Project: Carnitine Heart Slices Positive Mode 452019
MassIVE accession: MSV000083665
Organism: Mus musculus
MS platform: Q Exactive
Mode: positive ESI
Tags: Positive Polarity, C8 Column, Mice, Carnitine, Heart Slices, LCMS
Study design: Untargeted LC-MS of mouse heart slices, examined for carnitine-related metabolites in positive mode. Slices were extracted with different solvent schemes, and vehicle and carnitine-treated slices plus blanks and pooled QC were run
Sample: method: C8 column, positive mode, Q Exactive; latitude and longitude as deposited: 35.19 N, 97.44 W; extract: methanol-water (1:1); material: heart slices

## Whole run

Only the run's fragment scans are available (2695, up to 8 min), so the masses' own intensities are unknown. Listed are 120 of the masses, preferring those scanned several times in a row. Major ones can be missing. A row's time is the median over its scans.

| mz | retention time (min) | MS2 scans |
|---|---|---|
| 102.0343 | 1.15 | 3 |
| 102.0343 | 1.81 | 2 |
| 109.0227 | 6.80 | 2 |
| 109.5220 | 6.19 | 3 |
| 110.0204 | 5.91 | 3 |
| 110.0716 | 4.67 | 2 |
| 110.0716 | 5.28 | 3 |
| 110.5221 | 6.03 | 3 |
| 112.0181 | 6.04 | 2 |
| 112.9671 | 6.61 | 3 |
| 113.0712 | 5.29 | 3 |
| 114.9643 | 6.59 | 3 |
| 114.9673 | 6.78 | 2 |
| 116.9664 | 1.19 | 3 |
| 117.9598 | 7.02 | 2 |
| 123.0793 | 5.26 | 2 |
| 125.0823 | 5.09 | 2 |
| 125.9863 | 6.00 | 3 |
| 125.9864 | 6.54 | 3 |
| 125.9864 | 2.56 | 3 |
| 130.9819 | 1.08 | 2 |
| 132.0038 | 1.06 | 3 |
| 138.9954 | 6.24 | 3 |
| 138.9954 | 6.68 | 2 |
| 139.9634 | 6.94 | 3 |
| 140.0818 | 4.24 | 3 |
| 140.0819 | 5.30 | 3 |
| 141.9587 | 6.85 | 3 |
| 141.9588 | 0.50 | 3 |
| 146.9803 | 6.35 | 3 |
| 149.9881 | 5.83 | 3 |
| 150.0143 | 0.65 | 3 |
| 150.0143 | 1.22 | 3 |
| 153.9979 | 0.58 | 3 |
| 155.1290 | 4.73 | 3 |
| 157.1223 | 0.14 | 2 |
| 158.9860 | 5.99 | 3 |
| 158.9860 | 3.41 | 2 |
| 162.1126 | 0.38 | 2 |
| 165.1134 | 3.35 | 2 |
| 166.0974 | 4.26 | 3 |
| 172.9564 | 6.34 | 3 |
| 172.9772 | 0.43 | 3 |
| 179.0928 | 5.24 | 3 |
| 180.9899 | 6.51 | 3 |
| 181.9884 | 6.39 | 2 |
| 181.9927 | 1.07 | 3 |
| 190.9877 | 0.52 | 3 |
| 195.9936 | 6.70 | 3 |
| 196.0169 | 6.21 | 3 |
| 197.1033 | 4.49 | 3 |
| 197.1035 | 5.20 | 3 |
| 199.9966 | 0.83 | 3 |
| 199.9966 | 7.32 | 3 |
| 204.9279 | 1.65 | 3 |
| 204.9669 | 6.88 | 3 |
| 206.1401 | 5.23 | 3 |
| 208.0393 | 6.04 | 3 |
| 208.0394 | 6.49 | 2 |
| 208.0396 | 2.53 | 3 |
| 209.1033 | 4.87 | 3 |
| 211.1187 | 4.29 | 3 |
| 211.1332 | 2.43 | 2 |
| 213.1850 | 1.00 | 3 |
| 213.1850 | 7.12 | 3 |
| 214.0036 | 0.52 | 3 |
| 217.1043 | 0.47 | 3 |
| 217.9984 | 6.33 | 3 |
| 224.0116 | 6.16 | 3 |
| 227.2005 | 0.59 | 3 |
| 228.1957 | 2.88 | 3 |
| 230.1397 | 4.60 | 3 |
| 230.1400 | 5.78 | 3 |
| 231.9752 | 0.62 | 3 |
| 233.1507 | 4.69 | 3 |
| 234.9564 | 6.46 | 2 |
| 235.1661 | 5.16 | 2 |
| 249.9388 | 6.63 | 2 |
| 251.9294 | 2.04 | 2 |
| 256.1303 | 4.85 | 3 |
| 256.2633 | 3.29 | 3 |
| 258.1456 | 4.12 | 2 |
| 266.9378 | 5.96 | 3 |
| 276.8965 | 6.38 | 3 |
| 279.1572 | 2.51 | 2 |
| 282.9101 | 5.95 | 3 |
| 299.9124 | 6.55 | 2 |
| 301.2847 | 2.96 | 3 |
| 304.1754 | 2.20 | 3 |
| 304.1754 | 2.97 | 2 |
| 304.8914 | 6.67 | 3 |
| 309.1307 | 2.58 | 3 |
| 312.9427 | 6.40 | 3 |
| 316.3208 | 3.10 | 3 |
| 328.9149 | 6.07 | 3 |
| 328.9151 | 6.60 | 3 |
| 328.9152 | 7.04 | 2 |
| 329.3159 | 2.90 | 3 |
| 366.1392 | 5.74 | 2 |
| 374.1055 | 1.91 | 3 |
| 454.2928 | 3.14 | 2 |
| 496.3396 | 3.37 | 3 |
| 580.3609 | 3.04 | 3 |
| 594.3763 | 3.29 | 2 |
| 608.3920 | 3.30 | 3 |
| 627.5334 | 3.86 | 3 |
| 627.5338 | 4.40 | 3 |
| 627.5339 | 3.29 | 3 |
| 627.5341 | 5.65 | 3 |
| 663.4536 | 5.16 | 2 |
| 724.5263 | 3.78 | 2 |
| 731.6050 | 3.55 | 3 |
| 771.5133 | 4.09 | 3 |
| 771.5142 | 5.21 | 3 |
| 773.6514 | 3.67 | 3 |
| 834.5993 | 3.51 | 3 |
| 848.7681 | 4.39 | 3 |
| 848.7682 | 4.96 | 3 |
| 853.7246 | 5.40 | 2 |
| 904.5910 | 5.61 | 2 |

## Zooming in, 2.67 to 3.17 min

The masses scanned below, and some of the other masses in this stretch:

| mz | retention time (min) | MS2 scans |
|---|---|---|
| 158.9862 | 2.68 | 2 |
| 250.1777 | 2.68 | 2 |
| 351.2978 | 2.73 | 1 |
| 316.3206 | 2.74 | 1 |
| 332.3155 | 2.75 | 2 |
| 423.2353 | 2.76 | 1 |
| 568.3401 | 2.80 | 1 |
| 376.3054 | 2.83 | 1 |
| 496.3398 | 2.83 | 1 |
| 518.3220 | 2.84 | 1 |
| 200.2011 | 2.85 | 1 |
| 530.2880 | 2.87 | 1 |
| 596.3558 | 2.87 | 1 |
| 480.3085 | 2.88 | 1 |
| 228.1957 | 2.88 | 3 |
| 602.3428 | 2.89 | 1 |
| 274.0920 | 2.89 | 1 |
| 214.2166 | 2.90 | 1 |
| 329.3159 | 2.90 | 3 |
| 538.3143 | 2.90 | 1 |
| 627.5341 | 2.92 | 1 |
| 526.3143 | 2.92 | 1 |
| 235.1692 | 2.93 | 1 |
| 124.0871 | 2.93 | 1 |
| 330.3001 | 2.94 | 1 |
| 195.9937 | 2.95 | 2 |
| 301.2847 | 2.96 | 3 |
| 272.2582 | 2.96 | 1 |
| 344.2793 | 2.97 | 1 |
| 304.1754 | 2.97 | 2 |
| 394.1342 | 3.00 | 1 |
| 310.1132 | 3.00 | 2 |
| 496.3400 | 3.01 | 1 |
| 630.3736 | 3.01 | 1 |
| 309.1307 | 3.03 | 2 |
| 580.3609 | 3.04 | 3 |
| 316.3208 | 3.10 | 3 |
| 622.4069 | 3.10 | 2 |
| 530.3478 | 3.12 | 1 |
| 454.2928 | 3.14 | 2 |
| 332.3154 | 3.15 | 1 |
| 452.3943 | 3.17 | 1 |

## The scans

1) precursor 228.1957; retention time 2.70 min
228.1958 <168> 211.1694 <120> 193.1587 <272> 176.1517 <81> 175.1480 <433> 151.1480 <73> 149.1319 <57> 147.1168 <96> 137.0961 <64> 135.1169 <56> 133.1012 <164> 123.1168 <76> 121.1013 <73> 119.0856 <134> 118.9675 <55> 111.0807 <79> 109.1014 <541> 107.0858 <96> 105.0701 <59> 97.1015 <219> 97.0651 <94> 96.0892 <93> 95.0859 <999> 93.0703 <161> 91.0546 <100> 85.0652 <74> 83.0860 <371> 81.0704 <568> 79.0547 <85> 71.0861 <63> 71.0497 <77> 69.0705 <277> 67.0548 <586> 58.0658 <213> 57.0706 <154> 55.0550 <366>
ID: The ion is C13H26NO2+.
Annotated peaks:
- m/z 55.0550 C4H7+
- m/z 57.0706 C4H9+
- m/z 67.0548 C5H7+
- m/z 69.0705 C5H9+
- m/z 71.0497 C4H7O+
- m/z 71.0861 C5H11+
- m/z 79.0547 C6H7+
- m/z 81.0704 C6H9+
- m/z 83.0860 C6H11+
- m/z 85.0652 C5H9O+
- m/z 91.0546 C7H7+
- m/z 93.0703 C7H9+
- m/z 95.0859 C7H11+
- m/z 97.0651 C6H9O+
- m/z 97.1015 C7H13+
- m/z 105.0701 C8H9+
- m/z 107.0858 C8H11+
- m/z 109.1014 C8H13+
- m/z 111.0807 C7H11O+
- m/z 119.0856 C9H11+
- m/z 121.1013 C9H13+
- m/z 123.1168 C9H15+
- m/z 133.1012 C10H13+
- m/z 135.1169 C10H15+
- m/z 147.1168 C11H15+
- m/z 151.1480 C11H19+
- m/z 175.1480 C13H19+
- m/z 193.1587 C13H21O+
- m/z 211.1694 C13H23O2+
- m/z 228.1958 C13H26NO2+ (precursor)

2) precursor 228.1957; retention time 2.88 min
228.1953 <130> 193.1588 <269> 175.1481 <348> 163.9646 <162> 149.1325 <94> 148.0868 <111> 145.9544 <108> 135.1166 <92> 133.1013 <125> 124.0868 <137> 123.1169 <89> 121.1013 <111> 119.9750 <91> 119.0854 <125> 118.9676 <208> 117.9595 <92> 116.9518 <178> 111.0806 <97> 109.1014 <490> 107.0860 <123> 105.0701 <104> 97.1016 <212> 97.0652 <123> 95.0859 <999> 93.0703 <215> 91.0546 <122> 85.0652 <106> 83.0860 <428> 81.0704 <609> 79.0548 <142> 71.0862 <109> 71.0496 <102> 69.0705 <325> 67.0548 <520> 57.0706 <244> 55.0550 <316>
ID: The ion is C13H26NO2+.
Annotated peaks:
- m/z 55.0550 C4H7+
- m/z 57.0706 C4H9+
- m/z 67.0548 C5H7+
- m/z 69.0705 C5H9+
- m/z 71.0496 C4H7O+
- m/z 71.0862 C5H11+
- m/z 79.0548 C6H7+
- m/z 81.0704 C6H9+
- m/z 83.0860 C6H11+
- m/z 85.0652 C5H9O+
- m/z 91.0546 C7H7+
- m/z 93.0703 C7H9+
- m/z 95.0859 C7H11+
- m/z 97.0652 C6H9O+
- m/z 97.1016 C7H13+
- m/z 105.0701 C8H9+
- m/z 107.0860 C8H11+
- m/z 109.1014 C8H13+
- m/z 111.0806 C7H11O+
- m/z 119.0854 C9H11+
- m/z 121.1013 C9H13+
- m/z 123.1169 C9H15+
- m/z 133.1013 C10H13+
- m/z 135.1166 C10H15+
- m/z 149.1325 C11H17+
- m/z 175.1481 C13H19+
- m/z 193.1588 C13H21O+
- m/z 228.1953 C13H26NO2+ (precursor)

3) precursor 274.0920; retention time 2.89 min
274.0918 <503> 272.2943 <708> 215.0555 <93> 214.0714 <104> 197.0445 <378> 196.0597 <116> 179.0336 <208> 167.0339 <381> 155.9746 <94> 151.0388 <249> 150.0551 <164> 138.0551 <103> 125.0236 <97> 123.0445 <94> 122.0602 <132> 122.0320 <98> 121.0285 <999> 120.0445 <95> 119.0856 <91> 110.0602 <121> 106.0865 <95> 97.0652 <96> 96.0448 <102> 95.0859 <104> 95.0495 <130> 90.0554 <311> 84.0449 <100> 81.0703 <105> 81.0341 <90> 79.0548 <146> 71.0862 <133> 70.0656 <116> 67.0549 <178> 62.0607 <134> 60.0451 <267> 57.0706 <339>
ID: The ion is C11H16NO7+. May be an in-source fragment.
Annotated peaks:
- m/z 57.0706 C4H9+
- m/z 60.0451 C2H6NO+
- m/z 62.0607 C2H8NO+
- m/z 67.0549 C5H7+
- m/z 70.0656 C4H8N+
- m/z 71.0862 C5H11+
- m/z 79.0548 C6H7+
- m/z 81.0341 C5H5O+
- m/z 81.0703 C6H9+
- m/z 84.0449 C4H6NO+
- m/z 90.0554 C3H8NO2+
- m/z 95.0495 C6H7O+
- m/z 95.0859 C7H11+
- m/z 96.0448 C5H6NO+
- m/z 97.0652 C6H9O+
- m/z 106.0865 C4H12NO2+
- m/z 110.0602 C6H8NO+
- m/z 119.0856 C9H11+
- m/z 120.0445 C7H6NO+
- m/z 121.0285 C7H5O2+
- m/z 122.0602 C7H8NO+
- m/z 123.0445 C7H7O2+
- m/z 125.0236 C6H5O3+
- m/z 138.0551 C7H8NO2+
- m/z 150.0551 C8H8NO2+
- m/z 151.0388 C8H7O3+
- m/z 167.0339 C8H7O4+
- m/z 179.0336 C9H7O4+
- m/z 197.0445 C9H9O5+
- m/z 214.0714 C9H12NO5+
- m/z 215.0555 C9H11O6+
- m/z 274.0918 C11H16NO7+ (precursor)

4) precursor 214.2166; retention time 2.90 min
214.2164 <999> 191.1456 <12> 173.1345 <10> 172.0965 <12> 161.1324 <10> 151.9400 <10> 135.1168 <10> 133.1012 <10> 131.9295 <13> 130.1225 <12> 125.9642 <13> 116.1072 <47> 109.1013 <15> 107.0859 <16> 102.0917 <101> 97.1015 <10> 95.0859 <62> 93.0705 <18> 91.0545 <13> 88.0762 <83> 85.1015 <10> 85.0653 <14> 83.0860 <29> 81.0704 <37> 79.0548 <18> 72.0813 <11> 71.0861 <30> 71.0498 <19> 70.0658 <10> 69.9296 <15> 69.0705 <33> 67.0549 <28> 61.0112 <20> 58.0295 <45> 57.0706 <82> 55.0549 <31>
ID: The ion is C13H28NO+.
Annotated peaks:
- m/z 55.0549 C4H7+
- m/z 57.0706 C4H9+
- m/z 58.0295 C2H4NO+
- m/z 67.0549 C5H7+
- m/z 69.0705 C5H9+
- m/z 70.0658 C4H8N+
- m/z 71.0498 C4H7O+
- m/z 71.0861 C5H11+
- m/z 72.0813 C4H10N+
- m/z 79.0548 C6H7+
- m/z 81.0704 C6H9+
- m/z 83.0860 C6H11+
- m/z 85.0653 C5H9O+
- m/z 85.1015 C6H13+
- m/z 88.0762 C4H10NO+
- m/z 93.0705 C7H9+
- m/z 95.0859 C7H11+
- m/z 97.1015 C7H13+
- m/z 102.0917 C5H12NO+
- m/z 107.0859 C8H11+
- m/z 109.1013 C8H13+
- m/z 116.1072 C6H14NO+
- m/z 130.1225 C7H16NO+
- m/z 214.2164 C13H28NO+ (precursor)

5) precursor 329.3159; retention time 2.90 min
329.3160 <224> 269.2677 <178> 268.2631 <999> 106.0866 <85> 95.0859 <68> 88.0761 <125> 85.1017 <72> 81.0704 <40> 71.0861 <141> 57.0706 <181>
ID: Tentatively N,N-dimethyl-3-(tetradecanoylamino)propan-1-amine oxide, CCCCCCCCCCCCCC(=O)NCCC[N+](C)(C)[O-] or a related isomer (C19H40N2O2, [M+H]+). Class: Fatty Acyls.
Annotated peaks:
- m/z 57.0706 C4H9+
- m/z 71.0861 C5H11+
- m/z 81.0704 C6H9+
- m/z 85.1017 C6H13+
- m/z 88.0761 C4H10NO+
- m/z 95.0859 C7H11+
- m/z 106.0866 C4H12NO2+
- m/z 268.2631 C17H34NO+
- m/z 329.3160 C19H41N2O2+ (precursor)

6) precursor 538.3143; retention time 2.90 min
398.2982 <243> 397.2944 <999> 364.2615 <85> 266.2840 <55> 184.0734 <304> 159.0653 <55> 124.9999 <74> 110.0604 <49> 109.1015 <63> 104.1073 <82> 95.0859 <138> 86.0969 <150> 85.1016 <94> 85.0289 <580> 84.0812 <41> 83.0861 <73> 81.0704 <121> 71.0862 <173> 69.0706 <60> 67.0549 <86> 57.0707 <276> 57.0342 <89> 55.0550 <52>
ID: The ion is C25H49NO9P+. Class: Glycerophospholipids.
Annotated peaks:
- m/z 55.0550 C4H7+
- m/z 57.0342 C3H5O+
- m/z 57.0707 C4H9+
- m/z 67.0549 C5H7+
- m/z 69.0706 C5H9+
- m/z 71.0862 C5H11+
- m/z 81.0704 C6H9+
- m/z 83.0861 C6H11+
- m/z 84.0812 C5H10N+
- m/z 85.0289 C4H5O2+
- m/z 85.1016 C6H13+
- m/z 86.0969 C5H12N+
- m/z 95.0859 C7H11+
- m/z 104.1073 C5H14NO+
- m/z 109.1015 C8H13+
- m/z 110.0604 C6H8NO+
- m/z 124.9999 C2H6O4P+
- m/z 159.0653 C7H11O4+
- m/z 184.0734 C5H15NO4P+
- m/z 266.2840 C18H36N+
- m/z 364.2615 C18H39NO4P+
- m/z 397.2944 C23H41O5+

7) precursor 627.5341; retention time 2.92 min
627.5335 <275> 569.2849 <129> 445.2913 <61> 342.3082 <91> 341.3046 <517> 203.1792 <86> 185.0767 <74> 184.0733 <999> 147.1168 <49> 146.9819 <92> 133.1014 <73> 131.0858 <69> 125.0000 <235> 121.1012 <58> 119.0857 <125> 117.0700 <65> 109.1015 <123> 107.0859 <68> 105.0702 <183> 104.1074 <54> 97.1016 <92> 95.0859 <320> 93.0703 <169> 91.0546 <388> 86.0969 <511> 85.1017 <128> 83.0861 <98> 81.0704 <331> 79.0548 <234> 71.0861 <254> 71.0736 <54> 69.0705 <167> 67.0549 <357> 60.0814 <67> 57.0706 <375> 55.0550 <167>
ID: Low-mass fragments fit 133.1014 C10H13+, 131.0858 C10H11+, 121.1012 C9H13+, 119.0857 C9H11+, 117.0700 C9H9+, 109.1015 C8H13+, 107.0859 C8H11+, 105.0702 C8H9+, 104.1074 C5H14NO+, 97.1016 C7H13+, 95.0859 C7H11+, 93.0703 C7H9+, 91.0546 C7H7+, 86.0969 C5H12N+, 85.1017 C6H13+, 83.0861 C6H11+, 81.0704 C6H9+, 79.0548 C6H7+, 71.0861 C5H11+, 69.0705 C5H9+, 67.0549 C5H7+, 60.0814 C3H10N+, 57.0706 C4H9+, 55.0550 C4H7+. Often a marker: 91.0546 (benzyl or tropylium); isomers are possible.

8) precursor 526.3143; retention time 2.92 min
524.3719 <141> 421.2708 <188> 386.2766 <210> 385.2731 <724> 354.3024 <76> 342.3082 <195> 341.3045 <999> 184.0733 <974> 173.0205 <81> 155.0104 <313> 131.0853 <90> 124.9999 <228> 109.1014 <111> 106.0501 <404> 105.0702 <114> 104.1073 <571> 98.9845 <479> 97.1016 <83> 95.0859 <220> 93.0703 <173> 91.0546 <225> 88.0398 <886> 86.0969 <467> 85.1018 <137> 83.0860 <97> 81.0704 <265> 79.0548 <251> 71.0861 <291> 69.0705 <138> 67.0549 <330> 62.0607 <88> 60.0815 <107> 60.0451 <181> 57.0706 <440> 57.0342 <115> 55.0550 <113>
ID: A weak lead: LPS 18:0, C24H48NO9P, [M+H]+.
Annotated peaks:
- m/z 55.0550 C4H7+
- m/z 57.0342 C3H5O+
- m/z 57.0706 C4H9+
- m/z 60.0451 C2H6NO+
- m/z 60.0815 C3H10N+
- m/z 62.0607 C2H8NO+
- m/z 67.0549 C5H7+
- m/z 69.0705 C5H9+
- m/z 71.0861 C5H11+
- m/z 79.0548 C6H7+
- m/z 81.0704 C6H9+
- m/z 83.0860 C6H11+
- m/z 85.1018 C6H13+
- m/z 86.0969 C5H12N+
- m/z 88.0398 C3H6NO2+
- m/z 91.0546 C7H7+
- m/z 93.0703 C7H9+
- m/z 95.0859 C7H11+
- m/z 97.1016 C7H13+
- m/z 98.9845 H4O4P+
- m/z 104.1073 C5H14NO+
- m/z 105.0702 C8H9+
- m/z 106.0501 C3H8NO3+
- m/z 109.1014 C8H13+
- m/z 124.9999 C2H6O4P+
- m/z 131.0853 C10H11+
- m/z 155.0104 C3H8O5P+
- m/z 173.0205 C3H10O6P+
- m/z 184.0733 C5H15NO4P+
- m/z 341.3045 C21H41O3+
- m/z 354.3024 C21H40NO3+
- m/z 385.2731 C18H42O6P+
- m/z 421.2708 C21H42O6P+

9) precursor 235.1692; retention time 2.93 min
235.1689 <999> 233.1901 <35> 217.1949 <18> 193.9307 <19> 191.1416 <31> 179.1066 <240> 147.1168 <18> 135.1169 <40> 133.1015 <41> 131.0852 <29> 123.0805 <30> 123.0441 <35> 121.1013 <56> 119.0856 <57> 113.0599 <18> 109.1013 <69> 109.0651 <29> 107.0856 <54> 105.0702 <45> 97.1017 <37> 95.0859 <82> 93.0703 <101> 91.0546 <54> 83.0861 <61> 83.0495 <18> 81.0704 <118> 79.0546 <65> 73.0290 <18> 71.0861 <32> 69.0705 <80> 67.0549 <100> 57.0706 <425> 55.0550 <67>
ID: Likely formula C15H22O2 ([M+H]+, ion C15H23O2+).
Ranked candidates for C15H22O2 [M+H]+:
- 0.11 3,5-Ditert-butyl-4-hydroxybenzaldehyde, CC(C)(C)c1cc(C=O)cc(C(C)(C)C)c1O
- 0.11 3,5-Di-tert-butylsalicylaldehyde, CC(C)(C)c1cc(C=O)c(O)c(C(C)(C)C)c1
- 0.04 3,5-Di-tert-butylbenzoic acid, CC(C)(C)c1cc(C(=O)O)cc(C(C)(C)C)c1
- 0.74 other
Annotated peaks:
- m/z 55.0550 C4H7+
- m/z 57.0706 C4H9+
- m/z 67.0549 C5H7+
- m/z 69.0705 C5H9+
- m/z 71.0861 C5H11+
- m/z 73.0290 C3H5O2+
- m/z 79.0546 C6H7+
- m/z 81.0704 C6H9+
- m/z 83.0495 C5H7O+
- m/z 83.0861 C6H11+
- m/z 91.0546 C7H7+
- m/z 93.0703 C7H9+
- m/z 95.0859 C7H11+
- m/z 97.1017 C7H13+
- m/z 105.0702 C8H9+
- m/z 107.0856 C8H11+
- m/z 109.0651 C7H9O+
- m/z 109.1013 C8H13+
- m/z 113.0599 C6H9O2+
- m/z 119.0856 C9H11+
- m/z 121.1013 C9H13+
- m/z 123.0441 C7H7O2+
- m/z 123.0805 C8H11O+
- m/z 131.0852 C10H11+
- m/z 133.1015 C10H13+
- m/z 135.1169 C10H15+
- m/z 147.1168 C11H15+
- m/z 179.1066 C11H15O2+
- m/z 235.1689 C15H23O2+ (precursor)

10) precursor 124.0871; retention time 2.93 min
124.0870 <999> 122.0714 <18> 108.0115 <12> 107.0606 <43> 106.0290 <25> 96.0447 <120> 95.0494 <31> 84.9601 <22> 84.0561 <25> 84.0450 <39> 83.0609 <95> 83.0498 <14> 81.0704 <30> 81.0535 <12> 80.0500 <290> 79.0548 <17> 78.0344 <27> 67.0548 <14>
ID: The ion is C6H10N3+.
Annotated peaks:
- m/z 67.0548 C5H7+
- m/z 78.0344 C5H4N+
- m/z 80.0500 C5H6N+
- m/z 83.0609 C4H7N2+
- m/z 84.0561 C3H6N3+
- m/z 107.0606 C6H7N2+
- m/z 124.0870 C6H10N3+ (precursor)

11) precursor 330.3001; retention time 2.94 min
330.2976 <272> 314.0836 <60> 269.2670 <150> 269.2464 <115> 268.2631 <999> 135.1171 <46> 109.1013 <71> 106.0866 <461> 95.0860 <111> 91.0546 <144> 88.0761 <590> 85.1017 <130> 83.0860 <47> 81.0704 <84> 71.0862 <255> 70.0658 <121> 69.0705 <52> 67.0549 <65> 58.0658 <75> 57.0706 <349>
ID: The ion is C19H40NO3+.
Ranked candidates for C19H39NO3 [M+H]+:
- 0.16 N,N-bis(2-hydroxyethyl)pentadecanamide, CCCCCCCCCCCCCCC(=O)N(CCO)CCO
- 0.84 other
Annotated peaks:
- m/z 57.0706 C4H9+
- m/z 58.0658 C3H8N+
- m/z 67.0549 C5H7+
- m/z 69.0705 C5H9+
- m/z 70.0658 C4H8N+
- m/z 71.0862 C5H11+
- m/z 81.0704 C6H9+
- m/z 83.0860 C6H11+
- m/z 85.1017 C6H13+
- m/z 88.0761 C4H10NO+
- m/z 91.0546 C7H7+
- m/z 95.0860 C7H11+
- m/z 106.0866 C4H12NO2+
- m/z 109.1013 C8H13+
- m/z 135.1171 C10H15+
- m/z 268.2631 C17H34NO+
- m/z 330.2976 C19H40NO3+ (precursor)

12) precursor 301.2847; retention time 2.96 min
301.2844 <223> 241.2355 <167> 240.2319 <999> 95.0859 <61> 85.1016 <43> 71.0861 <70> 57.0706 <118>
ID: [M+H]+ of C17H36N2O2; probably lauramidopropyl dimethylamine oxide, CCCCCCCCCCCC(=O)NCCC[N+](C)(C)[O-] or a near isomer. Class: Fatty Acyls.
Annotated peaks:
- m/z 57.0706 C4H9+
- m/z 71.0861 C5H11+
- m/z 85.1016 C6H13+
- m/z 95.0859 C7H11+
- m/z 240.2319 C15H30NO+
- m/z 301.2844 C17H37N2O2+ (precursor)

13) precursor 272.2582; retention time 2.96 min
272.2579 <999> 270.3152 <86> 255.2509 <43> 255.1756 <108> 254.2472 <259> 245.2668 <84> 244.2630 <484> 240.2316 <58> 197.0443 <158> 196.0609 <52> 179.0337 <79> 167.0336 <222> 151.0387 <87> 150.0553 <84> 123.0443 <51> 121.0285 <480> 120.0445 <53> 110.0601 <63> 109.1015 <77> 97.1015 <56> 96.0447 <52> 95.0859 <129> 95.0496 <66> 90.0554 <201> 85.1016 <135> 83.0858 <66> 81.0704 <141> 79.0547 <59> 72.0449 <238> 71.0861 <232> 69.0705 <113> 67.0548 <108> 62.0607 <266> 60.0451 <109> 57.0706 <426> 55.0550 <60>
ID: [M+H]+ of NAE 14:0, C16H33NO2 (rule-based lipid annotation).
Annotated peaks:
- m/z 55.0550 C4H7+
- m/z 57.0706 C4H9+
- m/z 60.0451 C2H6NO+
- m/z 62.0607 C2H8NO+
- m/z 67.0548 C5H7+
- m/z 69.0705 C5H9+
- m/z 71.0861 C5H11+
- m/z 72.0449 C3H6NO+
- m/z 79.0547 C6H7+
- m/z 81.0704 C6H9+
- m/z 83.0858 C6H11+
- m/z 85.1016 C6H13+
- m/z 90.0554 C3H8NO2+
- m/z 95.0496 C6H7O+
- m/z 95.0859 C7H11+
- m/z 97.1015 C7H13+
- m/z 109.1015 C8H13+
- m/z 244.2630 C15H34NO+
- m/z 272.2579 C16H34NO2+ (precursor)

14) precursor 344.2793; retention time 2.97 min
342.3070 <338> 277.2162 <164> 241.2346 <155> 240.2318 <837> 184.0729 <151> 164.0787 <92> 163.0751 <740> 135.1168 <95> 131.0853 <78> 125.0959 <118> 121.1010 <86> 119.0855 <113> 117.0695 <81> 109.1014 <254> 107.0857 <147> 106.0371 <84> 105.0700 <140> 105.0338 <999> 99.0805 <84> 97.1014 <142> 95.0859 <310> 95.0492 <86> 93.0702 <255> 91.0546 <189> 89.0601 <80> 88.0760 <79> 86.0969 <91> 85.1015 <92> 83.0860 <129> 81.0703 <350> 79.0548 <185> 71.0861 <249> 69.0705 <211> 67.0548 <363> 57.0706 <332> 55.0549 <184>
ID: The ion is C19H38NO4+.
Annotated peaks:
- m/z 55.0549 C4H7+
- m/z 57.0706 C4H9+
- m/z 67.0548 C5H7+
- m/z 69.0705 C5H9+
- m/z 71.0861 C5H11+
- m/z 79.0548 C6H7+
- m/z 81.0703 C6H9+
- m/z 83.0860 C6H11+
- m/z 85.1015 C6H13+
- m/z 91.0546 C7H7+
- m/z 93.0702 C7H9+
- m/z 95.0492 C6H7O+
- m/z 95.0859 C7H11+
- m/z 97.1014 C7H13+
- m/z 99.0805 C6H11O+
- m/z 105.0338 C7H5O+
- m/z 105.0700 C8H9+
- m/z 107.0857 C8H11+
- m/z 109.1014 C8H13+
- m/z 117.0695 C9H9+
- m/z 119.0855 C9H11+
- m/z 121.1010 C9H13+
- m/z 125.0959 C8H13O+
- m/z 131.0853 C10H11+
- m/z 135.1168 C10H15+
- m/z 163.0751 C10H11O2+
- m/z 240.2318 C15H30NO+
- m/z 277.2162 C18H29O2+

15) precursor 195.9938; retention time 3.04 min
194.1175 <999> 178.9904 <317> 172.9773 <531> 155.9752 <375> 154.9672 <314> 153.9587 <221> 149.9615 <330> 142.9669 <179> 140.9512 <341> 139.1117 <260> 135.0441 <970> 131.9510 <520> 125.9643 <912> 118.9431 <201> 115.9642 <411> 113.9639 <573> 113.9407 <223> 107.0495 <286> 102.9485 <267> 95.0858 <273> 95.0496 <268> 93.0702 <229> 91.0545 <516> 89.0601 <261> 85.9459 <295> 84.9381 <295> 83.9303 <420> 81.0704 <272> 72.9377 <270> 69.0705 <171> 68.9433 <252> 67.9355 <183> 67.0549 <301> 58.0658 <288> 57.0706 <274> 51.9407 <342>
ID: Likely inorganic or metal-containing ion.

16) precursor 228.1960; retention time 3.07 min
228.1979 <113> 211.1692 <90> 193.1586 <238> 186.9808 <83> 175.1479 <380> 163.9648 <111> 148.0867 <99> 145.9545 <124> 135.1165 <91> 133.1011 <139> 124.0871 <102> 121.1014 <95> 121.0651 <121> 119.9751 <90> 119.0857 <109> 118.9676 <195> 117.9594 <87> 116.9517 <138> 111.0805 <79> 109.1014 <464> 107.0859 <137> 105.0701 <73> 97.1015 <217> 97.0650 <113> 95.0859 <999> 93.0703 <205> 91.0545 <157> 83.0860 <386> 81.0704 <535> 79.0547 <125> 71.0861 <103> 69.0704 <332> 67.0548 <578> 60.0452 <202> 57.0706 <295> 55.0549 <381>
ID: The ion is C13H26NO2+.
Annotated peaks:
- m/z 55.0549 C4H7+
- m/z 57.0706 C4H9+
- m/z 67.0548 C5H7+
- m/z 69.0704 C5H9+
- m/z 71.0861 C5H11+
- m/z 79.0547 C6H7+
- m/z 81.0704 C6H9+
- m/z 83.0860 C6H11+
- m/z 91.0545 C7H7+
- m/z 93.0703 C7H9+
- m/z 95.0859 C7H11+
- m/z 97.0650 C6H9O+
- m/z 97.1015 C7H13+
- m/z 105.0701 C8H9+
- m/z 107.0859 C8H11+
- m/z 109.1014 C8H13+
- m/z 111.0805 C7H11O+
- m/z 119.0857 C9H11+
- m/z 121.0651 C8H9O+
- m/z 121.1014 C9H13+
- m/z 133.1011 C10H13+
- m/z 135.1165 C10H15+
- m/z 175.1479 C13H19+
- m/z 193.1586 C13H21O+
- m/z 211.1692 C13H23O2+
- m/z 228.1979 C13H26NO2+ (precursor)

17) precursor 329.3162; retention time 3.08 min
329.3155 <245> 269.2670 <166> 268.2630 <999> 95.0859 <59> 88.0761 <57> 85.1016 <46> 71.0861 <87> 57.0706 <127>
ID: Tentatively N,N-dimethyl-3-(tetradecanoylamino)propan-1-amine oxide, CCCCCCCCCCCCCC(=O)NCCC[N+](C)(C)[O-] or a related isomer (C19H40N2O2, [M+H]+). Class: Fatty Acyls.
Annotated peaks:
- m/z 57.0706 C4H9+
- m/z 71.0861 C5H11+
- m/z 85.1016 C6H13+
- m/z 88.0761 C4H10NO+
- m/z 95.0859 C7H11+
- m/z 268.2630 C17H34NO+
- m/z 329.3155 C19H41N2O2+ (precursor)

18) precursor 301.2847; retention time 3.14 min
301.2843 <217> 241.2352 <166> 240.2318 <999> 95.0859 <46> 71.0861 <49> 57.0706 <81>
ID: [M+H]+ of C17H36N2O2; probably lauramidopropyl dimethylamine oxide, CCCCCCCCCCCC(=O)NCCC[N+](C)(C)[O-] or a near isomer. Class: Fatty Acyls.
Annotated peaks:
- m/z 57.0706 C4H9+
- m/z 71.0861 C5H11+
- m/z 95.0859 C7H11+
- m/z 240.2318 C15H30NO+
- m/z 301.2843 C17H37N2O2+ (precursor)

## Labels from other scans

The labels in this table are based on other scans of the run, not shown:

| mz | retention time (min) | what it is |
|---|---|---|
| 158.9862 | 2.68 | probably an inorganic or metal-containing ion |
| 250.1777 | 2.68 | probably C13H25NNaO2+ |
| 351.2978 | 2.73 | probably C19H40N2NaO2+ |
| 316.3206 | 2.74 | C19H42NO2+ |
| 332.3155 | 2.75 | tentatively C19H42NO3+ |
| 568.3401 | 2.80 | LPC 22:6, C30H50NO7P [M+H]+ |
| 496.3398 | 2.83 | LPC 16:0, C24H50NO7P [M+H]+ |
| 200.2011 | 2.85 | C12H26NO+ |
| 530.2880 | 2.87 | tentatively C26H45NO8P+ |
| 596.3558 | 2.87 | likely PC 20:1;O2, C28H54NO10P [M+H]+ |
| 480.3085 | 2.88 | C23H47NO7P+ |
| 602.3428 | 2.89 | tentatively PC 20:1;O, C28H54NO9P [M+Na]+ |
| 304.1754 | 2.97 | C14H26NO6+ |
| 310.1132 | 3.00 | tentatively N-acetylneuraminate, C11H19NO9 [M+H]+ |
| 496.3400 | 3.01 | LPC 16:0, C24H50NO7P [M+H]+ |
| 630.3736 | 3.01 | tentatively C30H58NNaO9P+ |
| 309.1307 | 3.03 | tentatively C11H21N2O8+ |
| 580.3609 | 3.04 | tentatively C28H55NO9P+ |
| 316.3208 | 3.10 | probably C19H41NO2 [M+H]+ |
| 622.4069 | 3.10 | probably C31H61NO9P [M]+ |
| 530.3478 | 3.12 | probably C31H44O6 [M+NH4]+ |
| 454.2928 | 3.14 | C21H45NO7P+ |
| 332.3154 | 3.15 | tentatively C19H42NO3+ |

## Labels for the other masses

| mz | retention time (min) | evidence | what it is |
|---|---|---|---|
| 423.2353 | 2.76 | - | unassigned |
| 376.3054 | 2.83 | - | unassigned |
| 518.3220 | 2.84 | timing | probably [M+Na]+ of the molecule that gives 496.3398 (LPC 16:0) |
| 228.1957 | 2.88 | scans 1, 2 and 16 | C13H26NO2+ |
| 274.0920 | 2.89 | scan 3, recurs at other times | C11H16NO7+ (perhaps background, or a peak's tail) |
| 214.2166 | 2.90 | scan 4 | C13H28NO+ |
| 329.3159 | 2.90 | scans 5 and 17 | tentatively N,N-dimethyl-3-(tetradecanoylamino)propan-1-amine oxide or an isomer, C19H40N2O2 [M+H]+, usually a lab contaminant |
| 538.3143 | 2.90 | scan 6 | C25H49NO9P+ |
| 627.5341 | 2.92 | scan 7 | unassigned |
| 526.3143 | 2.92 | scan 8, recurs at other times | tentatively LPS 18:0, C24H48NO9P [M+H]+ (perhaps background, or a peak's tail) |
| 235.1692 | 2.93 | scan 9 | probably C15H22O2 [M+H]+ |
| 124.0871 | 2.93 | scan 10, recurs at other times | C6H10N3+ (perhaps background, or a peak's tail) |
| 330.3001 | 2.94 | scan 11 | C19H40NO3+ |
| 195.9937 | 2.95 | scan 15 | probably an inorganic or metal-containing ion |
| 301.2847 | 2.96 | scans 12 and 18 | likely lauramidopropyl dimethylamine oxide or an isomer, C17H36N2O2 [M+H]+, usually a lab contaminant |
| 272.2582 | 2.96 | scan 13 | NAE 14:0, C16H33NO2 [M+H]+ |
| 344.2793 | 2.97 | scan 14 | C19H38NO4+ |
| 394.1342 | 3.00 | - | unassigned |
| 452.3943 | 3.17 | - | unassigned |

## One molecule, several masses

- At 2.83 min, 2 masses probably come from one molecule, LPC 16:0 (C24H50NO7P): 496.3398 [M+H]+ and 518.3220 [M+Na]+.